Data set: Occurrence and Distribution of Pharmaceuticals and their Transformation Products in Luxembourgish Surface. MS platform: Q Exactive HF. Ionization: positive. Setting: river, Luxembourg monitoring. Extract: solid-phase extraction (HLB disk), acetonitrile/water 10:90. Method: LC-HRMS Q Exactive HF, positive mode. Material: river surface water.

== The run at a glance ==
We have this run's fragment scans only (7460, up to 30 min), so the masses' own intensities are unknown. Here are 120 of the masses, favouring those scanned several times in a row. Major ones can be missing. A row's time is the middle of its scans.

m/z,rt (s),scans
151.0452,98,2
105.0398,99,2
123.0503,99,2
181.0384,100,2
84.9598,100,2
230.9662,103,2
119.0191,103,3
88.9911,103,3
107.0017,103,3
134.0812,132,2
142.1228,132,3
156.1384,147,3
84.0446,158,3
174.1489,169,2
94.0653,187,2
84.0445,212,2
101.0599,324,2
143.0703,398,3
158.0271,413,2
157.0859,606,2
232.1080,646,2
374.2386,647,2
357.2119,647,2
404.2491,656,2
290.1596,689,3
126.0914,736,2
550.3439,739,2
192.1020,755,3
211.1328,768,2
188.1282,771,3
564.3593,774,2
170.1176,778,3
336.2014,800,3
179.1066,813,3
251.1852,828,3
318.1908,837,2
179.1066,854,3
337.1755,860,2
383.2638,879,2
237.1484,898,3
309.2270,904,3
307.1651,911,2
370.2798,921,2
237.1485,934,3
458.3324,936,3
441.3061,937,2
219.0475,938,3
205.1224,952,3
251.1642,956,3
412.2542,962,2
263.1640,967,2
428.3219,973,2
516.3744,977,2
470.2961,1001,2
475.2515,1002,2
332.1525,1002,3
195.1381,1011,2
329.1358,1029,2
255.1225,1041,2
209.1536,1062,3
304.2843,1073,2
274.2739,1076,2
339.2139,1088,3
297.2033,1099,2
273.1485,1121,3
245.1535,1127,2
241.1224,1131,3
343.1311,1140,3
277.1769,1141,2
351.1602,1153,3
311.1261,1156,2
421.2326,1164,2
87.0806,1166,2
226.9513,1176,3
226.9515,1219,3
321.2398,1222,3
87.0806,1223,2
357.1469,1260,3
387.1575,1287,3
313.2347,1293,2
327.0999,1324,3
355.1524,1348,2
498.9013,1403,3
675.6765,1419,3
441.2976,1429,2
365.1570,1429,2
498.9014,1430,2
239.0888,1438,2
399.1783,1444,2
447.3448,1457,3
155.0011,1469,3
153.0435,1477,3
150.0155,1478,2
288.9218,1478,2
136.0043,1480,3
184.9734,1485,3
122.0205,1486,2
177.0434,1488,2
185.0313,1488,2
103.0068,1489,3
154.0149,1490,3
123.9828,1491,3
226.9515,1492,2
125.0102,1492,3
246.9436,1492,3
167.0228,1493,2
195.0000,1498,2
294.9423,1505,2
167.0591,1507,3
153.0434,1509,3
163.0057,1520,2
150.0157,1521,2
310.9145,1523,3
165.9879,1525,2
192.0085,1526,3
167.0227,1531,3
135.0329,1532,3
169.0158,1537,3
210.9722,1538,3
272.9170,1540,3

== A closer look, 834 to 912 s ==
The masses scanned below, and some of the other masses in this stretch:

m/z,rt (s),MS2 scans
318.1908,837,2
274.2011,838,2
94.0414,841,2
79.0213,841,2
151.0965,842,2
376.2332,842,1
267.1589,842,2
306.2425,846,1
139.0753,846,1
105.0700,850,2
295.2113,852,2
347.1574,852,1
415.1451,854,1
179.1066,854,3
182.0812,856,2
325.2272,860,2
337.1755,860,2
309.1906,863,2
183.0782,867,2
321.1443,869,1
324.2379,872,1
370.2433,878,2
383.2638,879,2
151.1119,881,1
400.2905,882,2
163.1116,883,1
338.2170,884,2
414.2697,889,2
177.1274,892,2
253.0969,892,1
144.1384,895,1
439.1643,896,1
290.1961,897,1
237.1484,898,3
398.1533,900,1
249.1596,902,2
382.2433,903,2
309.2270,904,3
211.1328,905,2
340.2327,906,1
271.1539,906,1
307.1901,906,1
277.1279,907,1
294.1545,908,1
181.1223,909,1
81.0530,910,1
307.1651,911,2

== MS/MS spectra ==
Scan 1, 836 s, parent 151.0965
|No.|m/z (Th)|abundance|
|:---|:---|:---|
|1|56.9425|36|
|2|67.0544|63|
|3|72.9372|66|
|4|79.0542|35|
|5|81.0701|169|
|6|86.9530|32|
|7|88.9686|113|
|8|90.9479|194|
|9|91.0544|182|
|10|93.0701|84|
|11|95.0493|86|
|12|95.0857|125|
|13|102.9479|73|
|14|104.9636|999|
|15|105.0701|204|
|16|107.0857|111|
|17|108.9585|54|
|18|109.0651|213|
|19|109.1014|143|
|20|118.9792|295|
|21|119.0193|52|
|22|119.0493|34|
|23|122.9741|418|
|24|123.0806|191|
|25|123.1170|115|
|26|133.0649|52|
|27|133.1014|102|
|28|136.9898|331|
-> Ion C6H15O4+, likely [M+H]+ of C6H14O4; structure open. Much of the strong signal is not assigned to this ion.

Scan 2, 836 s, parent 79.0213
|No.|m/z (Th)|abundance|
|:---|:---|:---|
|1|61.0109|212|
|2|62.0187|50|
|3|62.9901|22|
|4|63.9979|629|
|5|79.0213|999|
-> C2H6OS, seen as [M+H]+; assigned to Dimethyl sulfoxide, C[S+](C)[O-]. Estimated probability 0.90.
Structure candidates for C2H6OS [M+H]+, most likely first:
- Dimethyl sulfoxide, C[S+](C)[O-] (0.90)
- none of these (0.10)
Fragment ions:
- 61.0109 C2H5S+ (loss of H2O)
- 79.0213 C2H7OS+ precursor

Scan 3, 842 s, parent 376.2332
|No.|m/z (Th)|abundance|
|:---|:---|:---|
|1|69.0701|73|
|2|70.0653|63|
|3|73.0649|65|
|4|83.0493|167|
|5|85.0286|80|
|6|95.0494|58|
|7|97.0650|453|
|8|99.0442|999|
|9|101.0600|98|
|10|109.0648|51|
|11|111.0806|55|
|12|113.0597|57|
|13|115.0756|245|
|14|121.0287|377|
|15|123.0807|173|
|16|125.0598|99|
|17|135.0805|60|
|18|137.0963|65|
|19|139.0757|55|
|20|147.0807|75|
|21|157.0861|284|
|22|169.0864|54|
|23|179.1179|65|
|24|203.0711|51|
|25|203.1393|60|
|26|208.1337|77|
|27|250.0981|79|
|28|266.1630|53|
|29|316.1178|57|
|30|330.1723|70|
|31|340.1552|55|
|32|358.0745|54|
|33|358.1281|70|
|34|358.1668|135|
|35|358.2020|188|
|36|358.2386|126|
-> Best ion formula, uncertain: C18H34NO7+. Estimated probability 0.58.
Fragment ions:
- 69.0701 C5H9+
- 73.0649 C4H9O+
- 83.0493 C5H7O+
- 85.0286 C4H5O2+
- 95.0494 C6H7O+
- 97.0650 C6H9O+
- 99.0442 C5H7O2+
- 101.0600 C5H9O2+
- 109.0648 C7H9O+
- 111.0806 C7H11O+
- 113.0597 C6H9O2+
- 115.0756 C6H11O2+
- 121.0287 C7H5O2+
- 123.0807 C8H11O+
- 125.0598 C7H9O2+
- 135.0805 C9H11O+
- 137.0963 C9H13O+
- 139.0757 C8H11O2+
- 147.0807 C10H11O+
- 157.0861 C8H13O3+
- 169.0864 C9H13O3+
- 203.0711 C12H11O3+

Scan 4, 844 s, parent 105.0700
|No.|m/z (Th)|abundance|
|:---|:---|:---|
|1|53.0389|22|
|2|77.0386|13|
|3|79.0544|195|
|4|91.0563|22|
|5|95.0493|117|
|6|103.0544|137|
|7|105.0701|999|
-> The ion is C8H9+.

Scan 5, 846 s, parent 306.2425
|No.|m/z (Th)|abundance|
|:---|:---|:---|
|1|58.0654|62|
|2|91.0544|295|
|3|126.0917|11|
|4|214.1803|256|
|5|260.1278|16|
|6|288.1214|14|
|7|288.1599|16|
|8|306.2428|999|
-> Ion C19H32NO2+, likely [M]+ of C19H32NO2; structure open. Estimated probability 0.85.
Structure candidates, most likely first:
- C[N+](C)(CCCCCCCCCC(=O)O)Cc1ccccc1 as [M]+ (in silico) (0.16)
- O=C(O)CCCCCCCCCCCNCc1ccccc1 as [M+H]+ (in silico) (0.03)
- none of these (0.81)
Fragment ions:
- 58.0654 C3H8N+
- 91.0544 C7H7+
- 214.1803 C12H24NO2+ (loss of C7H8)
- 306.2428 C19H32NO2+ precursor

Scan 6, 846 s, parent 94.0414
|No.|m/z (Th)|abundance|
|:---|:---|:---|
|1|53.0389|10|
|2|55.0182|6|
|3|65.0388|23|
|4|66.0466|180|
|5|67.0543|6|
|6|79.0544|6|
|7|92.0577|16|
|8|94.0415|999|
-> Precursor loses CO to 66.0466. Low-mass fragments fit 65.0388 C5H5+, 53.0389 C4H5+.

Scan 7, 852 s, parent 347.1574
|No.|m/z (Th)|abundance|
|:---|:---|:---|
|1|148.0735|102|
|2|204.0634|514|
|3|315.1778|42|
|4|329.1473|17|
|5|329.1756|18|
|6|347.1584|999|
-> Best ion formula, uncertain: C16H24N2NaO5+. Estimated probability 0.59.
Fragment ions:
- 148.0735 C7H11NNaO+ (loss of C9H13NO4)
- 204.0634 C9H11NNaO3+ (loss of C7H13NO2)
- 347.1584 C16H24N2NaO5+ precursor

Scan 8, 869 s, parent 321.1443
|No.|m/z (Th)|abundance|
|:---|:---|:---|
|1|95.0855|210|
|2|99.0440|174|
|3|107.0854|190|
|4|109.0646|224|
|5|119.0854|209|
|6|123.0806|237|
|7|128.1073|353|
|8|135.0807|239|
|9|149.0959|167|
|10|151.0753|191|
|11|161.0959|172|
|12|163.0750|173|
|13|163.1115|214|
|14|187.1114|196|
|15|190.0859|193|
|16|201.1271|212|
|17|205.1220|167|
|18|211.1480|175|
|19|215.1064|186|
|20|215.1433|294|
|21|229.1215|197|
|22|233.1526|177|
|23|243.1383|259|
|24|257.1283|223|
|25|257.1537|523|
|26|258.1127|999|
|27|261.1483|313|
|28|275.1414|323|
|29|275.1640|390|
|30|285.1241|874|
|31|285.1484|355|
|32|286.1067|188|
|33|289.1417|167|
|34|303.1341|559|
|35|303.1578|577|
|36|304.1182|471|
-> Best ion formula, uncertain: C16H21N2O5+. This spectrum alone may not be enough to confirm it. Estimated probability 0.58.
Fragment ions:
- 95.0855 C7H11+
- 99.0440 C5H7O2+
- 107.0854 C8H11+
- 109.0646 C7H9O+
- 119.0854 C9H11+
- 123.0806 C8H11O+ (loss of C8H10N2O4)
- 128.1073 C7H14NO+ (loss of C9H7NO4)
- 135.0807 C9H11O+ (loss of C7H10N2O4)
- 149.0959 C10H13O+ (loss of C6H8N2O4)
- 151.0753 C9H11O2+ (loss of C7H10N2O3)
- 161.0959 C11H13O+ (loss of C5H8N2O4)
- 163.0750 C10H11O2+ (loss of C6H10N2O3)
- 163.1115 C11H15O+ (loss of C5H6N2O4)
- 187.1114 C13H15O+ (loss of C3H6N2O4)
- 190.0859 C11H12NO2+ (loss of C5H9NO3)
- 201.1271 C14H17O+ (loss of C2H4N2O4)
- 205.1220 C13H17O2+ (loss of C3H4N2O3)
- 215.1064 C14H15O2+ (loss of C2H6N2O3)
- 215.1433 C15H19O+ (loss of CH2N2O4)
- 257.1283 C15H17N2O2+ (loss of CH2O2 + H2O)
- 258.1127 C15H16NO3+ (loss of CH5NO2)
- 285.1241 C16H17N2O3+ (loss of 2 H2O)
- 286.1067 C16H16NO4+ (loss of H2O + NH3)
- 303.1341 C16H19N2O4+ (loss of H2O)
- 304.1182 C16H18NO5+ (loss of NH3)

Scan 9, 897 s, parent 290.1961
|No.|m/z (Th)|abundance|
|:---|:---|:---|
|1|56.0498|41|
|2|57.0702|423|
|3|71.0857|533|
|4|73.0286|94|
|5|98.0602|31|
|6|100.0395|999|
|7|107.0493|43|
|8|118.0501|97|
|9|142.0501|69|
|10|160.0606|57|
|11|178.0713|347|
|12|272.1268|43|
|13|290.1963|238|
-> Ion C14H28NO5+, likely [M+H]+ of C14H27NO5; structure open. Estimated probability 0.75.
Fragment ions:
- 56.0498 C3H6N+
- 57.0702 C4H9+
- 71.0857 C5H11+
- 73.0286 C3H5O2+
- 100.0395 C4H6NO2+ (loss of C10H22O3)
- 107.0493 C7H7O+
- 118.0501 C4H8NO3+ (loss of C10H20O2)
- 142.0501 C6H8NO3+
- 160.0606 C6H10NO4+ (loss of C8H18O)
- 178.0713 C6H12NO5+ (loss of C8H16)
- 290.1963 C14H28NO5+ precursor

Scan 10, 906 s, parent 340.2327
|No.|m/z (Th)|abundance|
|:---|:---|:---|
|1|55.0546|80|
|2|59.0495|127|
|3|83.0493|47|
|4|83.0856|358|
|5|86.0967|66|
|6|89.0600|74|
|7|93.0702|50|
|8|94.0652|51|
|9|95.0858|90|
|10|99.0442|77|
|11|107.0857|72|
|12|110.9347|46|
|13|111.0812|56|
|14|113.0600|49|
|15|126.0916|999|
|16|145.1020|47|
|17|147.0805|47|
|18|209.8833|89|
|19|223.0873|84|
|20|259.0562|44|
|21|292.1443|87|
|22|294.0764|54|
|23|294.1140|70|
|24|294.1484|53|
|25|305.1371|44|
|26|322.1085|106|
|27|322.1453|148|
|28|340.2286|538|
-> Low-mass fragments fit 126.0916 C7H12NO+, 111.0812 C7H11O+, 107.0857 C8H11+, 99.0442 C5H7O2+, 95.0858 C7H11+, 94.0652 C6H8N+, 89.0600 C4H9O2+, 86.0967 C5H12N+, 83.0856 C6H11+, 59.0495 C3H7O+, 55.0546 C4H7+. Formula candidates: C15H34NO7+ 0.16.

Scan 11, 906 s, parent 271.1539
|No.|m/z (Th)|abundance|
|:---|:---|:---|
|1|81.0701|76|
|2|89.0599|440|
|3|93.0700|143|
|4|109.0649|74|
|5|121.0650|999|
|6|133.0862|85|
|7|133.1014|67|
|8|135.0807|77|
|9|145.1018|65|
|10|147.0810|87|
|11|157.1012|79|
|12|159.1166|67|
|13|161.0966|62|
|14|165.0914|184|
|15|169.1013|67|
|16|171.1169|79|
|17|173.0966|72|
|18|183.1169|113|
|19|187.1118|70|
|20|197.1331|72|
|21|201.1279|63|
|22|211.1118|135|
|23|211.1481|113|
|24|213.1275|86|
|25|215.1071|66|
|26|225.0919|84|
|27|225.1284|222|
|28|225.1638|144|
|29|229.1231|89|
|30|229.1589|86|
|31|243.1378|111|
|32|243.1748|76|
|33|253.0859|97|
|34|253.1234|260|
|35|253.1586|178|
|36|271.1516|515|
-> Low-mass fragments fit 145.1018 C11H13+, 135.0807 C9H11O+, 133.1014 C10H13+, 133.0862 C6H13O3+, 121.0650 C8H9O+, 109.0649 C7H9O+, 93.0700 C7H9+, 89.0599 C4H9O2+, 81.0701 C6H9+. Possible markers: 89.0599 (polyethylene glycol unit). Formula candidates: C14H23O5+ 0.15.

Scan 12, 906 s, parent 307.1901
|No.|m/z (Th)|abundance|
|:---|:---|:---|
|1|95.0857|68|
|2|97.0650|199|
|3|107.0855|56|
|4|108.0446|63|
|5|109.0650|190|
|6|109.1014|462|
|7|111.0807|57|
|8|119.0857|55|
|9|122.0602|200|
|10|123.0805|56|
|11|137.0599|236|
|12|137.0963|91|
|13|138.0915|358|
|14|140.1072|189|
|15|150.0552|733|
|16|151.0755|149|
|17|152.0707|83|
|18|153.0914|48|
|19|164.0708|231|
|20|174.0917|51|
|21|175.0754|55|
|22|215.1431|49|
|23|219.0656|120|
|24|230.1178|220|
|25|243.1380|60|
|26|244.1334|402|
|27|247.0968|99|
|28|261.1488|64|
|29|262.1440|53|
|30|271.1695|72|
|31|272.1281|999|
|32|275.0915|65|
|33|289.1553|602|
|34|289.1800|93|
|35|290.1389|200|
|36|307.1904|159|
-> The ion is C18H27O4+. A better scan would help confirm this. Much of the strong signal is not assigned to this ion.

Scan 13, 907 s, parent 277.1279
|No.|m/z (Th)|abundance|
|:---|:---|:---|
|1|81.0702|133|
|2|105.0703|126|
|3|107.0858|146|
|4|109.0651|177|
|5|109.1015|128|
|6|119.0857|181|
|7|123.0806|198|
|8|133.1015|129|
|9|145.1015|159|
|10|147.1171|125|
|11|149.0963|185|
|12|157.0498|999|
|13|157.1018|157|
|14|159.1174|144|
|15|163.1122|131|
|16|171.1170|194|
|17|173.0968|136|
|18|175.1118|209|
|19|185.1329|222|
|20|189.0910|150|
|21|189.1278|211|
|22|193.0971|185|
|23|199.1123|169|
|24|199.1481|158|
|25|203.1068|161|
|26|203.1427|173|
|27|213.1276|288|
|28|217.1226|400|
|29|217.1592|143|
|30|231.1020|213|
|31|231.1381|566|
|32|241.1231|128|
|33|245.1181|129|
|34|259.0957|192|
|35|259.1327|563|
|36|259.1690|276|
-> The ion is C12H21O7+. A better scan would help confirm this.

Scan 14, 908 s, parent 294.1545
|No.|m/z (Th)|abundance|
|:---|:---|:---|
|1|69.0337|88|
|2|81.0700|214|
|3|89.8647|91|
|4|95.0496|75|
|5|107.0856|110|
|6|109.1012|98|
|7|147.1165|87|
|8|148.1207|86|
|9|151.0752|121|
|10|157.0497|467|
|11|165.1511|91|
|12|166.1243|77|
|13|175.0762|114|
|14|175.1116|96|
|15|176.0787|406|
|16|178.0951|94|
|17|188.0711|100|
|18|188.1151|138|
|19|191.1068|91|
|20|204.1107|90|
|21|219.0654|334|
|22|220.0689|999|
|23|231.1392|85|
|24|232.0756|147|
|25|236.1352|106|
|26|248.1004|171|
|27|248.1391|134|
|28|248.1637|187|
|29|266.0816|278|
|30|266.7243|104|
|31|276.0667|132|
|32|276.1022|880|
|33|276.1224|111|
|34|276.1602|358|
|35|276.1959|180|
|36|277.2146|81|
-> Best ion formula, uncertain: C12H24NO7+. This ion alone may not settle the call.

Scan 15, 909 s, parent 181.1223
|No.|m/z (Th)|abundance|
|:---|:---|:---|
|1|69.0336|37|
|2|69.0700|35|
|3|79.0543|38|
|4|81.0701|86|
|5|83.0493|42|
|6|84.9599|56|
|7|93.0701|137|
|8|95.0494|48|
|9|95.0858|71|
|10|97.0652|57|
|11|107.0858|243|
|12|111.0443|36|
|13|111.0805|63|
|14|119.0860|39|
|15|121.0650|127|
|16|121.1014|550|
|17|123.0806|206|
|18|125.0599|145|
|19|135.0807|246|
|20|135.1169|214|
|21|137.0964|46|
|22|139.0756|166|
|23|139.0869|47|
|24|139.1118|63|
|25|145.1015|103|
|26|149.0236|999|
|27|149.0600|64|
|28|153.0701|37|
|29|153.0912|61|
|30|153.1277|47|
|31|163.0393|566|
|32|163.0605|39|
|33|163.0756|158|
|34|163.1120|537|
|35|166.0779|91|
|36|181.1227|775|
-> The ion is C11H17O2+. Estimated probability 0.99.
Fragment ions:
- 81.0701 C6H9+ (loss of C5H8O2)
- 83.0493 C5H7O+ (loss of C6H10O)
- 93.0701 C7H9+ (loss of C4H8O2)
- 95.0494 C6H7O+ (loss of C5H10O)
- 95.0858 C7H11+ (loss of C4H6O2)
- 97.0652 C6H9O+ (loss of C5H8O)
- 107.0858 C8H11+ (loss of C3H6O2)
- 111.0805 C7H11O+ (loss of C4H6O)
- 121.0650 C8H9O+ (loss of C3H8O)
- 121.1014 C9H13+ (loss of C2H4O2)
- 123.0806 C8H11O+ (loss of C3H6O)
- 125.0599 C7H9O2+ (loss of C4H8)
- 135.0807 C9H11O+ (loss of C2H6O)
- 135.1169 C10H15+ (loss of CH2O2)
- 137.0964 C9H13O+ (loss of C2H4O)
- 139.0756 C8H11O2+ (loss of C3H6)
- 139.1118 C9H15O+ (loss of C2H2O)
- 145.1015 C11H13+ (loss of 2 H2O)
- 153.0912 C9H13O2+ (loss of C2H4)
- 153.1277 C10H17O+ (loss of CO)
- 163.1120 C11H15O+ (loss of H2O)
- 181.1227 C11H17O2+ precursor

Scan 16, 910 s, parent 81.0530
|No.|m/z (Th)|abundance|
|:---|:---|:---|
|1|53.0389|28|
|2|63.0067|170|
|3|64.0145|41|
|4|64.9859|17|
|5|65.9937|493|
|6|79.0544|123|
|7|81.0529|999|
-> Best ion formula, uncertain: C5H6N+. The selected precursor is its M+1 isotope peak.

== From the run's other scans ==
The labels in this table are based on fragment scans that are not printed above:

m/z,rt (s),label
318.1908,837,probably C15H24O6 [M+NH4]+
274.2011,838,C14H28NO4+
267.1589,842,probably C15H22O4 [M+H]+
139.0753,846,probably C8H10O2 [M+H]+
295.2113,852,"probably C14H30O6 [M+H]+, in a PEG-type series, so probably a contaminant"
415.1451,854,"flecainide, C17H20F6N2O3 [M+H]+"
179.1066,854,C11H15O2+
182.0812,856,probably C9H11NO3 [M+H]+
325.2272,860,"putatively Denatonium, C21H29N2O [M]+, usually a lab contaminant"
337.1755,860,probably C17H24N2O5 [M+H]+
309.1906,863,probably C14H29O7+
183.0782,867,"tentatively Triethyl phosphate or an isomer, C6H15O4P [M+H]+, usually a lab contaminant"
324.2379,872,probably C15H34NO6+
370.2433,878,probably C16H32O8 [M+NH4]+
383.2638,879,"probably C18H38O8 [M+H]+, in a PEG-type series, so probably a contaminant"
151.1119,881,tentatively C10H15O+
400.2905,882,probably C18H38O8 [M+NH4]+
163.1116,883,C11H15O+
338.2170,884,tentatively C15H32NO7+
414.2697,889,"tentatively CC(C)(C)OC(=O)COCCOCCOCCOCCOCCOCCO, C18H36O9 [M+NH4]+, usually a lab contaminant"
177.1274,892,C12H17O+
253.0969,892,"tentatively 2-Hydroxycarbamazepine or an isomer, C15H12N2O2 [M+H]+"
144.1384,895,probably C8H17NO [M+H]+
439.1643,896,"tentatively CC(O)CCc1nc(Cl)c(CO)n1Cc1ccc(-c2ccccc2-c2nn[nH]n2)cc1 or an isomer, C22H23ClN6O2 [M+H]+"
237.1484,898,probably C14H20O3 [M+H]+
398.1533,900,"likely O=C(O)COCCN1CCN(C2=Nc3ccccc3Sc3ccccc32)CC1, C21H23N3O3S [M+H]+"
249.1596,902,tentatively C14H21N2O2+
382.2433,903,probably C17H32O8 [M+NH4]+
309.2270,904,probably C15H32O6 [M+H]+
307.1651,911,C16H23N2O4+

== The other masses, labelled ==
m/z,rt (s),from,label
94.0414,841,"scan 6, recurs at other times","unknown (perhaps background, or a peak's tail)"
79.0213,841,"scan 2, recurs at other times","Dimethyl sulfoxide, C2H6OS [M+H]+, usually a lab contaminant (perhaps background, or a peak's tail)"
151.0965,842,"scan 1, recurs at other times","probably C6H14O4 [M+H]+ (the spectrum may be mixed) (perhaps background, or a peak's tail)"
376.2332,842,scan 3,tentatively C18H34NO7+
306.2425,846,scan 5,probably C19H32NO2 [M]+
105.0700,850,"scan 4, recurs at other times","probably C8H9+ (perhaps background, or a peak's tail)"
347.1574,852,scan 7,tentatively C16H24N2NaO5+
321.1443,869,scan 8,tentatively C16H21N2O5+
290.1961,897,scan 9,probably C14H27NO5 [M+H]+
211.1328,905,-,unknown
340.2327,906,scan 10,unknown
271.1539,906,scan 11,unknown
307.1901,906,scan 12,probably C18H27O4+ (the spectrum may be mixed)
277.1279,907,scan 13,probably C12H21O7+
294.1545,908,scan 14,tentatively C12H24NO7+
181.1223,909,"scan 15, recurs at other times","C11H17O2+ (perhaps background, or a peak's tail)"
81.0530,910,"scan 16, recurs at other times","perhaps an isotope peak of C5H6N+ (perhaps background, or a peak's tail)"